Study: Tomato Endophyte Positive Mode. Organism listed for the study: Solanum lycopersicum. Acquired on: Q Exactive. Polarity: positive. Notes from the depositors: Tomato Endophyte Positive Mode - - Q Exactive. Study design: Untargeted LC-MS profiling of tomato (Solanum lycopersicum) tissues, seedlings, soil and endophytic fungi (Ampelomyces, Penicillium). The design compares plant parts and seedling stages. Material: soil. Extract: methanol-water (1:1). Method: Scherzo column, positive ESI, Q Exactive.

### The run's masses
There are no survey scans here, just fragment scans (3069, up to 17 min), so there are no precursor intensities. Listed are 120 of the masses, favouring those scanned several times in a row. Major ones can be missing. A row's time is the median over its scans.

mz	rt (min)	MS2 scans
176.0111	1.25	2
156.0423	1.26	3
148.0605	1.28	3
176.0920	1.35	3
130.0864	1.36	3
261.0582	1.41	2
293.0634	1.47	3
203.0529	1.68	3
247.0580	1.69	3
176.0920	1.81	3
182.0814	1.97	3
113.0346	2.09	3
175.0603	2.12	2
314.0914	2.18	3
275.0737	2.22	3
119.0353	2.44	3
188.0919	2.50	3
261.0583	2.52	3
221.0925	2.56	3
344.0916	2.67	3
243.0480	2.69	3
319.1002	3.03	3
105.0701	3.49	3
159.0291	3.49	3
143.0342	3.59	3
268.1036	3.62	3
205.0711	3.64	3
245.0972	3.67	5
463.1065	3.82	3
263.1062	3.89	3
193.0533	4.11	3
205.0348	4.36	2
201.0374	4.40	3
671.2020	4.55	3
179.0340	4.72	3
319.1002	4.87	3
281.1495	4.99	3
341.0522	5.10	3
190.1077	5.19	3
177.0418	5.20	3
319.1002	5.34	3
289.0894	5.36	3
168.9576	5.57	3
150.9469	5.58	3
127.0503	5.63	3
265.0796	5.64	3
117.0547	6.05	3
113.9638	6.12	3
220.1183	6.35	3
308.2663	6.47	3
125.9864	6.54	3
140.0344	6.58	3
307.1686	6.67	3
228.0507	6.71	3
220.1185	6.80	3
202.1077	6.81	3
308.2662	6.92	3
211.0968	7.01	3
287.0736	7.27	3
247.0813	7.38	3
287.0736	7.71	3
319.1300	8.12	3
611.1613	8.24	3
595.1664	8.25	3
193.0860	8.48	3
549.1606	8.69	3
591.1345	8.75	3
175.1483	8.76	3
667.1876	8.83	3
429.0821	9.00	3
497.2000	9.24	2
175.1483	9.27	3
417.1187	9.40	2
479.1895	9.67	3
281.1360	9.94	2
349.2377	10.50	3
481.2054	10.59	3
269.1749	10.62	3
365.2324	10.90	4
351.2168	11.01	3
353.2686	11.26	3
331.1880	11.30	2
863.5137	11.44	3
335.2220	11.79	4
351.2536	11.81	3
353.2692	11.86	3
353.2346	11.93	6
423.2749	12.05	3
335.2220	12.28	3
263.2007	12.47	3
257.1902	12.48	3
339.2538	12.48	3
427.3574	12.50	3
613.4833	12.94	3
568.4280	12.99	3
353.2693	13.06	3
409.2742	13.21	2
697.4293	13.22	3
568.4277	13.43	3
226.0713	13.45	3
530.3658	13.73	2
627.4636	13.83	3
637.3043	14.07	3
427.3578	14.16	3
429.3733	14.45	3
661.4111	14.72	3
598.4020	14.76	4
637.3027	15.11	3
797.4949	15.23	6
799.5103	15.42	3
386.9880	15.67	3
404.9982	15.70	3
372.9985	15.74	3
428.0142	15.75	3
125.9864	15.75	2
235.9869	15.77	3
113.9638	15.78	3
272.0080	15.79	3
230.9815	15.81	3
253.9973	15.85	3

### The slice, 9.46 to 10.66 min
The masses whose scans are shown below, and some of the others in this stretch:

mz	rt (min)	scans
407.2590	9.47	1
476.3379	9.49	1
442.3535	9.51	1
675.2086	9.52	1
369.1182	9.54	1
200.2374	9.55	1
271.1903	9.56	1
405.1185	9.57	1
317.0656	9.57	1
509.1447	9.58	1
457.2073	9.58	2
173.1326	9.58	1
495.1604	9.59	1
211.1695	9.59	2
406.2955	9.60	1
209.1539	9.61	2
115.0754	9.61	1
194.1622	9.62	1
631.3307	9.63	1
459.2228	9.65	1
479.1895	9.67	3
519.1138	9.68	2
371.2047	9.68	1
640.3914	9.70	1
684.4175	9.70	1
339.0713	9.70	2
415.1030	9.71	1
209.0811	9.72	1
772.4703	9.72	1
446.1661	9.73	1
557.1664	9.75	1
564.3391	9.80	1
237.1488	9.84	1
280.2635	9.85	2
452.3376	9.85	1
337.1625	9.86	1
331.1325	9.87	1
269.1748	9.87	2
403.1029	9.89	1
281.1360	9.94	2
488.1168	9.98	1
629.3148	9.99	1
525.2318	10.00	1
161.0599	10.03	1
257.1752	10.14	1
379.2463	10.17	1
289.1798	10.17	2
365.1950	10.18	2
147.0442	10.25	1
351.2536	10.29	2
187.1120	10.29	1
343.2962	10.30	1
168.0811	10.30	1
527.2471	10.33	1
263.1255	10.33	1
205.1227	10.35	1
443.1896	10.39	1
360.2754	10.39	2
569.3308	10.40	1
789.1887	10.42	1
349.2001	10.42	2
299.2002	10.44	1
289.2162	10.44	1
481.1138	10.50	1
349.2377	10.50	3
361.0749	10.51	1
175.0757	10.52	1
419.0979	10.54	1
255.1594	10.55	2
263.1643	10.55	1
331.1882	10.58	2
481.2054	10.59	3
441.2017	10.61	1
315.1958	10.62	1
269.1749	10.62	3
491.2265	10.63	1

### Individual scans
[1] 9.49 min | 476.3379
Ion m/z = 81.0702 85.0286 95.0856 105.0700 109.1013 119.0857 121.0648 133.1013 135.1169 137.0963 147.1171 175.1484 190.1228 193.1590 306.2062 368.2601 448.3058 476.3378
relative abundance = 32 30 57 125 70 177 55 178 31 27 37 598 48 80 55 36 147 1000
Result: Ion formula probably C28H46NO5+. (p = 0.78).
Peak formulas, by exact mass:
476.3378: C28H46NO5+ (precursor)
448.3058: C26H42NO5+ (loss of C2H4)
306.2062: C18H28NO3+ (loss of C10H18O2)
193.1590: C13H21O+
190.1228: C12H16NO+
175.1484: C13H19+
147.1171: C11H15+
137.0963: C9H13O+
135.1169: C10H15+
133.1013: C10H13+
121.0648: C8H9O+
119.0857: C9H11+
109.1013: C8H13+
105.0700: C8H9+
95.0856: C7H11+
85.0286: C4H5O2+
81.0702: C6H9+

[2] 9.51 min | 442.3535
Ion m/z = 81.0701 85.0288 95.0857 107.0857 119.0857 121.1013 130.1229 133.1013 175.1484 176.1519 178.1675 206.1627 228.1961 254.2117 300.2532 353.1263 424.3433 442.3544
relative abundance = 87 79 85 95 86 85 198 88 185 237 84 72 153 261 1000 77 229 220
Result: Ion formula probably C25H48NO5+. (p = 0.78).
Peak formulas, by exact mass:
442.3544: C25H48NO5+ (precursor)
424.3433: C25H46NO4+ (loss of H2O)
300.2532: C17H34NO3+ (loss of C8H14O2)
254.2117: C15H28NO2+ (loss of C10H20O3)
228.1961: C13H26NO2+
175.1484: C13H19+
133.1013: C10H13+
130.1229: C7H16NO+
121.1013: C9H13+
119.0857: C9H11+
107.0857: C8H11+
95.0857: C7H11+
85.0288: C4H5O2+
81.0701: C6H9+

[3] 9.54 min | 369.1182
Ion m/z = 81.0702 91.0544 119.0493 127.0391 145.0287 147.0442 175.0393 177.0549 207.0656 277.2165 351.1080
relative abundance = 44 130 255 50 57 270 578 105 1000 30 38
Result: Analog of Sinapoyl malate (COc1cc(C=CC(=O)OC(CC(=O)O)C(=O)O)cc(OC)c1O); mass difference +28.0313, +C2H4. Ion C17H21O9+, neutral C17H20O9. Treat the relationship as a lead only.
Peak formulas, by exact mass:
207.0656: C11H11O4+ (loss of C6H10O5)
177.0549: C10H9O3+ (loss of C7H12O6)
175.0393: C10H7O3+ (loss of C7H14O6)
147.0442: C9H7O2+
119.0493: C8H7O+
91.0544: C7H7+

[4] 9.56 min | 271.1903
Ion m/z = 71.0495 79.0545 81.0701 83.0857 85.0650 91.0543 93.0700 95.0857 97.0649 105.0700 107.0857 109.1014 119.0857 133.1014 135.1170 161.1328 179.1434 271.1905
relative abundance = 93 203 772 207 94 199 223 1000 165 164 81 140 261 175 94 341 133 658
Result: Level 3: related to MG 18:2, with -C6H12 (-84.0939 Da). So [M+H]+ of C15H26O4. The scaffold is a hypothesis.
Peak formulas, by exact mass:
271.1905: C15H27O4+ (precursor)
179.1434: C12H19O+ (loss of C3H8O3)
161.1328: C12H17+
135.1170: C10H15+ (loss of C5H12O4)
133.1014: C10H13+
119.0857: C9H11+
109.1014: C8H13+ (loss of C7H14O4)
107.0857: C8H11+ (loss of C7H16O4)
105.0700: C8H9+
97.0649: C6H9O+ (loss of C9H18O3)
95.0857: C7H11+ (loss of C8H16O4)
93.0700: C7H9+ (loss of C8H18O4)
91.0543: C7H7+
83.0857: C6H11+ (loss of C9H16O4)
81.0701: C6H9+ (loss of C9H18O4)
79.0545: C6H7+ (loss of C9H20O4)

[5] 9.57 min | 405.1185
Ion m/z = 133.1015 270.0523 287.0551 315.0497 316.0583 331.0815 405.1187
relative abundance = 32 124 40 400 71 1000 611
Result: C20H21O9+; most likely C20H20O9 as [M+H]+. No structure assigned. (p = 0.90). Likely class: Flavonoids.
Peak formulas, by exact mass:
405.1187: C20H21O9+ (precursor)
331.0815: C17H15O7+ (loss of C3H6O2)
315.0497: C16H11O7+ (loss of C4H10O2)
270.0523: C15H10O5+•

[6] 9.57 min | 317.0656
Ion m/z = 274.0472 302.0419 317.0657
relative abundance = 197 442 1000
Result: Composition C16H13O7+; not identified further. (p = 1.00). Likely class: Flavonoids.
Peak formulas, by exact mass:
317.0657: C16H13O7+ (precursor)
302.0419: C15H10O7+•
274.0472: C14H10O6+•

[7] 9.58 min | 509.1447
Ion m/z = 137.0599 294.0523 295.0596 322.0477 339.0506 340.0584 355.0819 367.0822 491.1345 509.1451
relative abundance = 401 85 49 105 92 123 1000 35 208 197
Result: Composition C27H25O10+; not identified further. (p = 0.98).
Peak formulas, by exact mass:
509.1451: C27H25O10+ (precursor)
491.1345: C27H23O9+ (loss of H2O)
355.0819: C19H15O7+ (loss of C8H10O3)
340.0584: C18H12O7+•
339.0506: C18H11O7+ (loss of C9H14O3)
322.0477: C18H10O6+•
295.0596: C17H11O5+
137.0599: C8H9O2+

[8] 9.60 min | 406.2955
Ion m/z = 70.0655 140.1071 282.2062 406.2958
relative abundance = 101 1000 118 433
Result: Composition C24H40NO4+; not identified further. (p = 0.95).
Peak formulas, by exact mass:
406.2958: C24H40NO4+ (precursor)
282.2062: C16H28NO3+ (loss of C8H12O)
140.1071: C8H14NO+
70.0655: C4H8N+

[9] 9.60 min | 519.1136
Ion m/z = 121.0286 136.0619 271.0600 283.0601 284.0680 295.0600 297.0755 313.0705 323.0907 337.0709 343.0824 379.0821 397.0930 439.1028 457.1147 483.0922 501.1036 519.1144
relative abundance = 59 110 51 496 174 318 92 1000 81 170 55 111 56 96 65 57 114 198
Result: C24H23O13+; most likely C24H22O13 as [M+H]+. No structure assigned. (p = 0.97).
Peak formulas, by exact mass:
519.1144: C24H23O13+ (precursor)
501.1036: C24H21O12+ (loss of H2O)
483.0922: C24H19O11+ (loss of 2 H2O)
457.1147: C23H21O10+ (loss of CH2O3)
439.1028: C23H19O9+ (loss of CH4O4)
397.0930: C21H17O8+ (loss of C3H6O5)
379.0821: C21H15O7+ (loss of C3H8O6)
343.0824: C18H15O7+ (loss of C6H8O6)
337.0709: C19H13O6+ (loss of C5H10O7)
323.0907: C19H15O5+ (loss of C5H8O8)
313.0705: C17H13O6+
297.0755: C17H13O5+
295.0600: C17H11O5+
284.0680: C16H12O5+•
283.0601: C16H11O5+
271.0600: C15H11O5+
121.0286: C7H5O2+

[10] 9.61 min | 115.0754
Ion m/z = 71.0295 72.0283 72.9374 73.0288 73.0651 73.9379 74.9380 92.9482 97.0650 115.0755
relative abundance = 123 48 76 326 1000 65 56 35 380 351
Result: Composition C6H11O2+; not identified further. (p = 0.99).
Peak formulas, by exact mass:
115.0755: C6H11O2+ (precursor)
97.0650: C6H9O+ (loss of H2O)
73.0651: C4H9O+ (loss of C2H2O)
73.0288: C3H5O2+ (loss of C3H6)

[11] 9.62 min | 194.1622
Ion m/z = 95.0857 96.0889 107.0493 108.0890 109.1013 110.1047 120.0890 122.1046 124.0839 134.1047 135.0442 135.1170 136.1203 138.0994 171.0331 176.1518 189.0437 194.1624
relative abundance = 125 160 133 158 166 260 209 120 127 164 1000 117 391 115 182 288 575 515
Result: Composition C13H21O+; not identified further. The selected precursor is its M+1 isotope peak.

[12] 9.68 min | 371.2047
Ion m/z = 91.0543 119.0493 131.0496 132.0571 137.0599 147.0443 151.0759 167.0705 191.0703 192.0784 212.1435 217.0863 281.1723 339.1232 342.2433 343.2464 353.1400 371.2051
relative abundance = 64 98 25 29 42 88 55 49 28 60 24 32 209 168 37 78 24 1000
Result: By mass alone: 91.0543 C7H7+.

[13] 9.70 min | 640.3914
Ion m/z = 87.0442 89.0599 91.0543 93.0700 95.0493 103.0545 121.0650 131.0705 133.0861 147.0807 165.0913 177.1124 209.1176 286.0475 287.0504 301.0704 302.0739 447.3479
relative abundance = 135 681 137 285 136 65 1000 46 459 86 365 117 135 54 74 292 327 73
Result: Likely OCCOCCOCCOCCOCCOCCOCCOCCOCCOCCOCCOCCOc1ccccc1 (C30H54O13, [M+NH4]+). (p = 0.74). Likely class: Phenol ethers.
Peak formulas, by exact mass:
447.3479: C28H47O4+
301.0704: C16H13O6+
209.1176: C12H17O3+ from *CCOCCOCCOc1ccccc1
177.1124: C8H17O4+ from *CCOCCOCCOCCO
165.0913: C10H13O2+ from *CCOCCOc1ccccc1
147.0807: C10H11O+
133.0861: C6H13O3+ from *CCOCCOCCO
131.0705: C6H11O3+
121.0650: C8H9O+ from *CCOc1ccccc1
103.0545: C8H7+
95.0493: C6H7O+ from *Oc1ccccc1
93.0700: C7H9+
91.0543: C7H7+
89.0599: C4H9O2+ from *CCOCCO
87.0442: C4H7O2+
Structure candidates for C30H54O13 [M+NH4]+, most likely first:
OCCOCCOCCOCCOCCOCCOCCOCCOCCOCCOCCOCCOc1ccccc1 0.74
none of these 0.26

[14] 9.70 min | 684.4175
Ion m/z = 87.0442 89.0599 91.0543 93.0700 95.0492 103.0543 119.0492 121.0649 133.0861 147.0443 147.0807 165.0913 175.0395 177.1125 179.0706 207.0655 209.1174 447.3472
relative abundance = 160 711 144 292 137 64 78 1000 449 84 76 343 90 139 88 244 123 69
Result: Tentatively OCCOCCOCCOCCOCCOCCOCCOCCOCCOCCOCCOCCOCCOc1ccccc1 (C32H58O14, [M+NH4]+). (p = 0.60). Likely class: Phenol ethers.
Peak formulas, by exact mass:
209.1174: C12H17O3+
207.0655: C11H11O4+
179.0706: C10H11O3+
177.1125: C8H17O4+
175.0395: C10H7O3+
165.0913: C10H13O2+
147.0807: C10H11O+
147.0443: C9H7O2+
133.0861: C6H13O3+
121.0649: C8H9O+
119.0492: C8H7O+
103.0543: C8H7+
95.0492: C6H7O+
93.0700: C7H9+
91.0543: C7H7+
89.0599: C4H9O2+
87.0442: C4H7O2+
Structure candidates for C32H58O14 [M+NH4]+, most likely first:
OCCOCCOCCOCCOCCOCCOCCOCCOCCOCCOCCOCCOCCOc1ccccc1 0.60
none of these 0.40

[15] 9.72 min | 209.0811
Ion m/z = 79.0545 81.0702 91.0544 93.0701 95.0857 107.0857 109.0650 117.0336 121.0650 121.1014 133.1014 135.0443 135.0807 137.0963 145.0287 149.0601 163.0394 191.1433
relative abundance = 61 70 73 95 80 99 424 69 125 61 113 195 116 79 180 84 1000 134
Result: [M+H]+ of C11H12O4; a weak lead is Ethyl caffeate, CCOC(=O)C=Cc1ccc(O)c(O)c1 or something close to it. (p = 0.69).
Peak formulas, by exact mass:
163.0394: C9H7O3+ (loss of C2H6O)
149.0601: C9H9O2+ (loss of C2H4O2)
145.0287: C9H5O2+
137.0963: C9H13O+ (loss of C2O3)
135.0807: C9H11O+ (loss of C2H2O3)
135.0443: C8H7O2+ (loss of C3H6O2)
121.1014: C9H13+ (loss of C2O4)
121.0650: C8H9O+ (loss of C3H4O3)
117.0336: C8H5O+ (loss of C3H8O3)
109.0650: C7H9O+ (loss of C4H4O3)
107.0857: C8H11+ (loss of C3H2O4)
95.0857: C7H11+ (loss of C4H2O4)
93.0701: C7H9+ (loss of C4H4O4)
91.0544: C7H7+ (loss of C4H6O4)
81.0702: C6H9+ (loss of C5H4O4)
79.0545: C6H7+ (loss of C5H6O4)
Structure candidates for C11H12O4 [M+H]+, most likely first:
Ethyl caffeate, CCOC(=O)C=Cc1ccc(O)c(O)c1 0.26
none of these 0.74

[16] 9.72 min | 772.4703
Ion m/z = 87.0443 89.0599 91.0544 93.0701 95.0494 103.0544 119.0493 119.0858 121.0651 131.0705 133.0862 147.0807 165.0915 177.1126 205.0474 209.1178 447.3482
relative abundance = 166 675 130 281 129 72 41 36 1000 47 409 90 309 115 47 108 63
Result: Likely OCCOCCOCCOCCOCCOCCOCCOCCOCCOCCOCCOCCOCCOCCOCCOc1ccccc1 (C36H66O16, [M+NH4]+). (p = 0.72). Likely class: Phenol ethers.
Peak formulas, by exact mass:
209.1178: C12H17O3+ from *CCOCCOCCOc1ccccc1
177.1126: C8H17O4+ from *CCOCCOCCOCCO
165.0915: C10H13O2+ from *CCOCCOc1ccccc1
147.0807: C10H11O+
133.0862: C6H13O3+ from *CCOCCOCCO
131.0705: C6H11O3+
121.0651: C8H9O+ from *CCOc1ccccc1
119.0493: C8H7O+
103.0544: C8H7+
95.0494: C6H7O+ from *Oc1ccccc1
93.0701: C7H9+
91.0544: C7H7+
89.0599: C4H9O2+ from *CCOCCO
87.0443: C4H7O2+
Structure candidates for C36H66O16 [M+NH4]+, most likely first:
OCCOCCOCCOCCOCCOCCOCCOCCOCCOCCOCCOCCOCCOCCOCCOc1ccccc1 0.72
none of these 0.28

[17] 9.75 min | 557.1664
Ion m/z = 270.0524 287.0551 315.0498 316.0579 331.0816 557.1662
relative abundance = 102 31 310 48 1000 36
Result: Tentative formulas, best first: C28H29O12+ 0.89. The first would be C28H28O12 as [M+H]+. If C28H29O12+: assigned product ions: 331.0816 C17H15O7+, 315.0498 C16H11O7+.

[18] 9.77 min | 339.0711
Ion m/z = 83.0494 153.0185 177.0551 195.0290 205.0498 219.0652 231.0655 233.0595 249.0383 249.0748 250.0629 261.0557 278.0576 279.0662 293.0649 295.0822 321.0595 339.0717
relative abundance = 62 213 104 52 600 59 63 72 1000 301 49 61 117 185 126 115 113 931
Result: C15H15O9+; most likely C15H14O9 as [M+H]+. No structure assigned.

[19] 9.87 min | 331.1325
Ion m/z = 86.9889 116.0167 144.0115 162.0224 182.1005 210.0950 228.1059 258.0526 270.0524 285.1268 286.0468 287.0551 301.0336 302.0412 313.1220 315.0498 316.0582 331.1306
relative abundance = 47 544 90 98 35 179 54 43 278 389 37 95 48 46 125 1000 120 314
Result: Mass differences fit H2O to 313.1220, CH2O2 to 285.1268.

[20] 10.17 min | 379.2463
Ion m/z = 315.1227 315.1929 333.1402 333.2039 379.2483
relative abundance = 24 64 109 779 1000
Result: Ion formula probably C22H35O5+. A better scan would help confirm this.

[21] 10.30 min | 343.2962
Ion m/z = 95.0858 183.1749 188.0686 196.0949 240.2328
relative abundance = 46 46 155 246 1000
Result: Composition C19H39N2O3+; not identified further. (p = 1.00). Likely class: Carboxylic acids and derivatives.
Peak formulas, by exact mass:
240.2328: C15H30NO+ (loss of C4H9NO2)
183.1749: C12H23O+ (loss of C7H16N2O2)
95.0858: C7H11+

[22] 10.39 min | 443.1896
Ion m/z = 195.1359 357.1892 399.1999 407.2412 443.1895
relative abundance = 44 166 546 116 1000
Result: C19H32NaO10+; most likely C19H32O10 as [M+Na]+. No structure assigned. (p = 0.96).
Peak formulas, by exact mass:
443.1895: C19H32NaO10+ (precursor)
399.1999: C18H32NaO8+ (loss of CO2)
357.1892: C16H30NaO7+ (loss of C3H2O3)
195.1359: C10H20NaO2+

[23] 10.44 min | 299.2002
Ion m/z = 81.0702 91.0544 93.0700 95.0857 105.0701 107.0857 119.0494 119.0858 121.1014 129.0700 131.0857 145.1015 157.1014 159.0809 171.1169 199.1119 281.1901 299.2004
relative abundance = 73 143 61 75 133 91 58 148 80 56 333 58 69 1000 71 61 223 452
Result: Composition C20H27O2+; not identified further. (p = 1.00).
Peak formulas, by exact mass:
299.2004: C20H27O2+ (precursor)
281.1901: C20H25O+ (loss of H2O)
199.1119: C14H15O+ (loss of C6H12O)
171.1169: C13H15+ (loss of C7H12O2)
159.0809: C11H11O+ (loss of C9H16O)
157.1014: C12H13+ (loss of C8H14O2)
145.1015: C11H13+ (loss of C9H14O2)
131.0857: C10H11+ (loss of C10H16O2)
129.0700: C10H9+ (loss of C10H18O2)
121.1014: C9H13+ (loss of C11H14O2)
119.0858: C9H11+ (loss of C11H16O2)
119.0494: C8H7O+ (loss of C12H20O)
107.0857: C8H11+ (loss of C12H16O2)
105.0701: C8H9+ (loss of C12H18O2)
95.0857: C7H11+
93.0700: C7H9+
91.0544: C7H7+
81.0702: C6H9+

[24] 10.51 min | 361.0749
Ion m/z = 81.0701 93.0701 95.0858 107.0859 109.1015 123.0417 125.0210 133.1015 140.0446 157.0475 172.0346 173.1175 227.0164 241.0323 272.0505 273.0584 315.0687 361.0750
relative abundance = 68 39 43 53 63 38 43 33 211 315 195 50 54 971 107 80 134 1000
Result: Ion formula probably C12H18NaO11+. (p = 0.59).
Peak formulas, by exact mass:
361.0750: C12H18NaO11+ (precursor)
315.0687: C11H16NaO9+ (loss of CH2O2)
273.0584: C9H14NaO8+ (loss of C3H4O3)
241.0323: C8H10NaO7+ (loss of C4H8O4)
227.0164: C7H8NaO7+ (loss of C5H10O4)
157.0475: C5H10NaO4+
125.0210: C4H6NaO3+
109.1015: C8H13+
107.0859: C8H11+
95.0858: C7H11+
81.0701: C6H9+

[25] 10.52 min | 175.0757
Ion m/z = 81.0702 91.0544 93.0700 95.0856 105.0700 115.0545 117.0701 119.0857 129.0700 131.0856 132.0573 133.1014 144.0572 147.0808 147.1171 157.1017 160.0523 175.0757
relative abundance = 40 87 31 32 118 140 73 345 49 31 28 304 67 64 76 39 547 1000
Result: Composition C11H11O2+; not identified further. (p = 1.00).
Peak formulas, by exact mass:
175.0757: C11H11O2+ (precursor)
160.0523: C10H8O2+•
147.0808: C10H11O+ (loss of CO)
144.0572: C10H8O+•
131.0856: C10H11+ (loss of CO2)
129.0700: C10H9+ (loss of CH2O2)
119.0857: C9H11+ (loss of C2O2)
117.0701: C9H9+ (loss of C2H2O2)
115.0545: C9H7+ (loss of C2H4O2)
105.0700: C8H9+ (loss of C3H2O2)
93.0700: C7H9+ (loss of C4H2O2)
91.0544: C7H7+ (loss of C4H4O2)
Structure candidates, most likely first:
Dehydrozingerone, COc1cc(C=CC(C)=O)ccc1O as [M+H-H2O]+ 0.27
8-Methoxynaphthalene-1-ol, COc1cccc2cccc(O)c12 as [M+H]+ 0.06
none of these 0.67

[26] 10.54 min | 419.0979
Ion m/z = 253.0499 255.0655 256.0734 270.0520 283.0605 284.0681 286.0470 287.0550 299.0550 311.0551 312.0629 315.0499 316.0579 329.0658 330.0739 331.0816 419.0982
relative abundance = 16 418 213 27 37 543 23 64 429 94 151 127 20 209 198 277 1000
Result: Composition C20H19O10+; not identified further. (p = 0.95).
Peak formulas, by exact mass:
419.0982: C20H19O10+ (precursor)
331.0816: C17H15O7+ (loss of C3H4O3)
330.0739: C17H14O7+•
329.0658: C17H13O7+ (loss of C3H6O3)
315.0499: C16H11O7+ (loss of C4H8O3)
312.0629: C17H12O6+•
311.0551: C17H11O6+ (loss of C3H8O4)
299.0550: C16H11O6+ (loss of C4H8O4)
287.0550: C15H11O6+ (loss of C5H8O4)
284.0681: C16H12O5+•
283.0605: C16H11O5+ (loss of C4H8O5)
256.0734: C15H12O4+•
255.0655: C15H11O4+ (loss of C5H8O6)

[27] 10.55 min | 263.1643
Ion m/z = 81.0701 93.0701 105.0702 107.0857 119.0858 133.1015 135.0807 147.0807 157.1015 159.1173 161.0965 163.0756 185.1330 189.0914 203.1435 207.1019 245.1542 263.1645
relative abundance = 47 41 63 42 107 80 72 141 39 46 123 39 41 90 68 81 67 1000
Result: Composition C16H23O3+; not identified further. (p = 1.00).
Peak formulas, by exact mass:
263.1645: C16H23O3+ (precursor)
245.1542: C16H21O2+ (loss of H2O)
207.1019: C12H15O3+ (loss of C4H8)
203.1435: C14H19O+ (loss of C2H4O2)
189.0914: C12H13O2+ (loss of C4H10O)
185.1330: C14H17+ (loss of C2H6O3)
163.0756: C10H11O2+ (loss of C6H12O)
161.0965: C11H13O+ (loss of C5H10O2)
159.1173: C12H15+ (loss of C4H8O3)
157.1015: C12H13+ (loss of C4H10O3)
147.0807: C10H11O+ (loss of C6H12O2)
135.0807: C9H11O+ (loss of C7H12O2)
133.1015: C10H13+ (loss of C6H10O3)
119.0858: C9H11+ (loss of C7H12O3)
107.0857: C8H11+ (loss of C8H12O3)
105.0702: C8H9+ (loss of C8H14O3)
93.0701: C7H9+ (loss of C9H14O3)
81.0701: C6H9+ (loss of C10H14O3)

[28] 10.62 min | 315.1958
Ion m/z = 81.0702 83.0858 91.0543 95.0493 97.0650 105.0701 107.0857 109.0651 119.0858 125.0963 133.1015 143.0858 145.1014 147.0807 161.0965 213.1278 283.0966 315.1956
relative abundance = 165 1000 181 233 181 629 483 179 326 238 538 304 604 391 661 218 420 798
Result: Composition C20H27O3+; not identified further. (p = 1.00).
Peak formulas, by exact mass:
315.1956: C20H27O3+ (precursor)
213.1278: C15H17O+ (loss of C5H10O2)
161.0965: C11H13O+ (loss of C9H14O2)
147.0807: C10H11O+ (loss of C10H16O2)
145.1014: C11H13+ (loss of C9H14O3)
143.0858: C11H11+ (loss of C9H16O3)
133.1015: C10H13+ (loss of C10H14O3)
125.0963: C8H13O+ (loss of C12H14O2)
119.0858: C9H11+ (loss of C11H16O3)
109.0651: C7H9O+
107.0857: C8H11+
105.0701: C8H9+
97.0650: C6H9O+
95.0493: C6H7O+
91.0543: C7H7+
83.0858: C6H11+
81.0702: C6H9+

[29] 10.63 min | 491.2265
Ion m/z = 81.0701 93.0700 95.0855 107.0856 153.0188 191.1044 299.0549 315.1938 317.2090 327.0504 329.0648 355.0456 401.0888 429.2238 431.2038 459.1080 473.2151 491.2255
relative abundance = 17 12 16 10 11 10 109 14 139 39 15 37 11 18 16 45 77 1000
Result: Mass differences fit H2O to 473.2151, C6H8O6 to 315.1938. By mass alone: 107.0856 C8H11+, 95.0855 C7H11+, 93.0700 C7H9+, 81.0701 C6H9+.

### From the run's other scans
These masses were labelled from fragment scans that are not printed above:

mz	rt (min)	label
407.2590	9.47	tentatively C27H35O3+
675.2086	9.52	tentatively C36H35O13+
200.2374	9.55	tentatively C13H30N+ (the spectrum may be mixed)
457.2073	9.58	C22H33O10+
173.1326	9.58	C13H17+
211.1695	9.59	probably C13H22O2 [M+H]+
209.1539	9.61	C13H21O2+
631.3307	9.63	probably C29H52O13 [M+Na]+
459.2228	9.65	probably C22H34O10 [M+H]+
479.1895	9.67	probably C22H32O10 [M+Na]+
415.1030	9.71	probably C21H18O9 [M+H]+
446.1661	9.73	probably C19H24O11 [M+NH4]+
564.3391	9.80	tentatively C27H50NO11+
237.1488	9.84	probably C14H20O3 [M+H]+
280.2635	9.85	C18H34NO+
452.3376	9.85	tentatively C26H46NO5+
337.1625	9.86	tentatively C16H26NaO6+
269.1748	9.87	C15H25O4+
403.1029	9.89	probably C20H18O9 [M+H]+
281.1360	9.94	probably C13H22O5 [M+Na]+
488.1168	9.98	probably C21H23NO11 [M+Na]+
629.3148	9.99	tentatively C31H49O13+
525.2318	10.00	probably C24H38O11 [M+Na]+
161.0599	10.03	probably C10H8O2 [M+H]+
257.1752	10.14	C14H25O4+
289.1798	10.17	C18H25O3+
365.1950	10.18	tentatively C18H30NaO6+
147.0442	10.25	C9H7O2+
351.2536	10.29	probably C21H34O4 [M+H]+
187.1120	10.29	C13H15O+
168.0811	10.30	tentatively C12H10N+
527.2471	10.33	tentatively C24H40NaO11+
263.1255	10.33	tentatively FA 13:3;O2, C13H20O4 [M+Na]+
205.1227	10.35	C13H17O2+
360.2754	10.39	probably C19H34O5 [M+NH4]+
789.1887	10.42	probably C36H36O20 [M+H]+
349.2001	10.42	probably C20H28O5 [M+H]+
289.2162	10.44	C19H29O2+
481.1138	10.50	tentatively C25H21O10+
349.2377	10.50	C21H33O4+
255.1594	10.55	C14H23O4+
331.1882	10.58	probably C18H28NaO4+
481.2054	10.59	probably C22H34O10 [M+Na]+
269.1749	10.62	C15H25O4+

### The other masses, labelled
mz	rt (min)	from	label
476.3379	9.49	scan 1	tentatively C28H46NO5+
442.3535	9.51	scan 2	tentatively C25H48NO5+
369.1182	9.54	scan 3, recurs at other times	C17H21O9+ (perhaps background, or a peak's tail)
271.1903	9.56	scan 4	probably C15H26O4 [M+H]+
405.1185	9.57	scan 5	probably C20H20O9 [M+H]+
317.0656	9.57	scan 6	C16H13O7+
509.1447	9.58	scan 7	C27H25O10+
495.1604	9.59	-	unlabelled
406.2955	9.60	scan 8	C24H40NO4+
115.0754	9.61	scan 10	C6H11O2+
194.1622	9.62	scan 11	perhaps an isotope peak of C13H21O+
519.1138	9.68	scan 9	probably C24H22O13 [M+H]+
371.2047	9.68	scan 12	unlabelled
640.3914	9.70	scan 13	likely OCCOCCOCCOCCOCCOCCOCCOCCOCCOCCOCCOCCOc1ccccc1, C30H54O13 [M+NH4]+, usually a lab contaminant
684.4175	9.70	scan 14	tentatively OCCOCCOCCOCCOCCOCCOCCOCCOCCOCCOCCOCCOCCOc1ccccc1, C32H58O14 [M+NH4]+, usually a lab contaminant
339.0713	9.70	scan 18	probably C15H14O9 [M+H]+
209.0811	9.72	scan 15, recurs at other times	tentatively Ethyl caffeate or an isomer, C11H12O4 [M+H]+ (perhaps background, or a peak's tail)
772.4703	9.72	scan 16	likely OCCOCCOCCOCCOCCOCCOCCOCCOCCOCCOCCOCCOCCOCCOCCOc1ccccc1, C36H66O16 [M+NH4]+, usually a lab contaminant
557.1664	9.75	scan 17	unlabelled
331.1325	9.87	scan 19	unlabelled
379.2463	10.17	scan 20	tentatively C22H35O5+
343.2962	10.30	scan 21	C19H39N2O3+
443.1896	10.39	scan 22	probably C19H32O10 [M+Na]+
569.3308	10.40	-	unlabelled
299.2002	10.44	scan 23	C20H27O2+
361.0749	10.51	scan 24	tentatively C12H18NaO11+
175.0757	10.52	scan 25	C11H11O2+
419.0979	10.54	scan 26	C20H19O10+
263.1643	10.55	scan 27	C16H23O3+
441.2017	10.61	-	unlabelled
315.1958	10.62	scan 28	C20H27O3+
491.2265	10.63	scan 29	unlabelled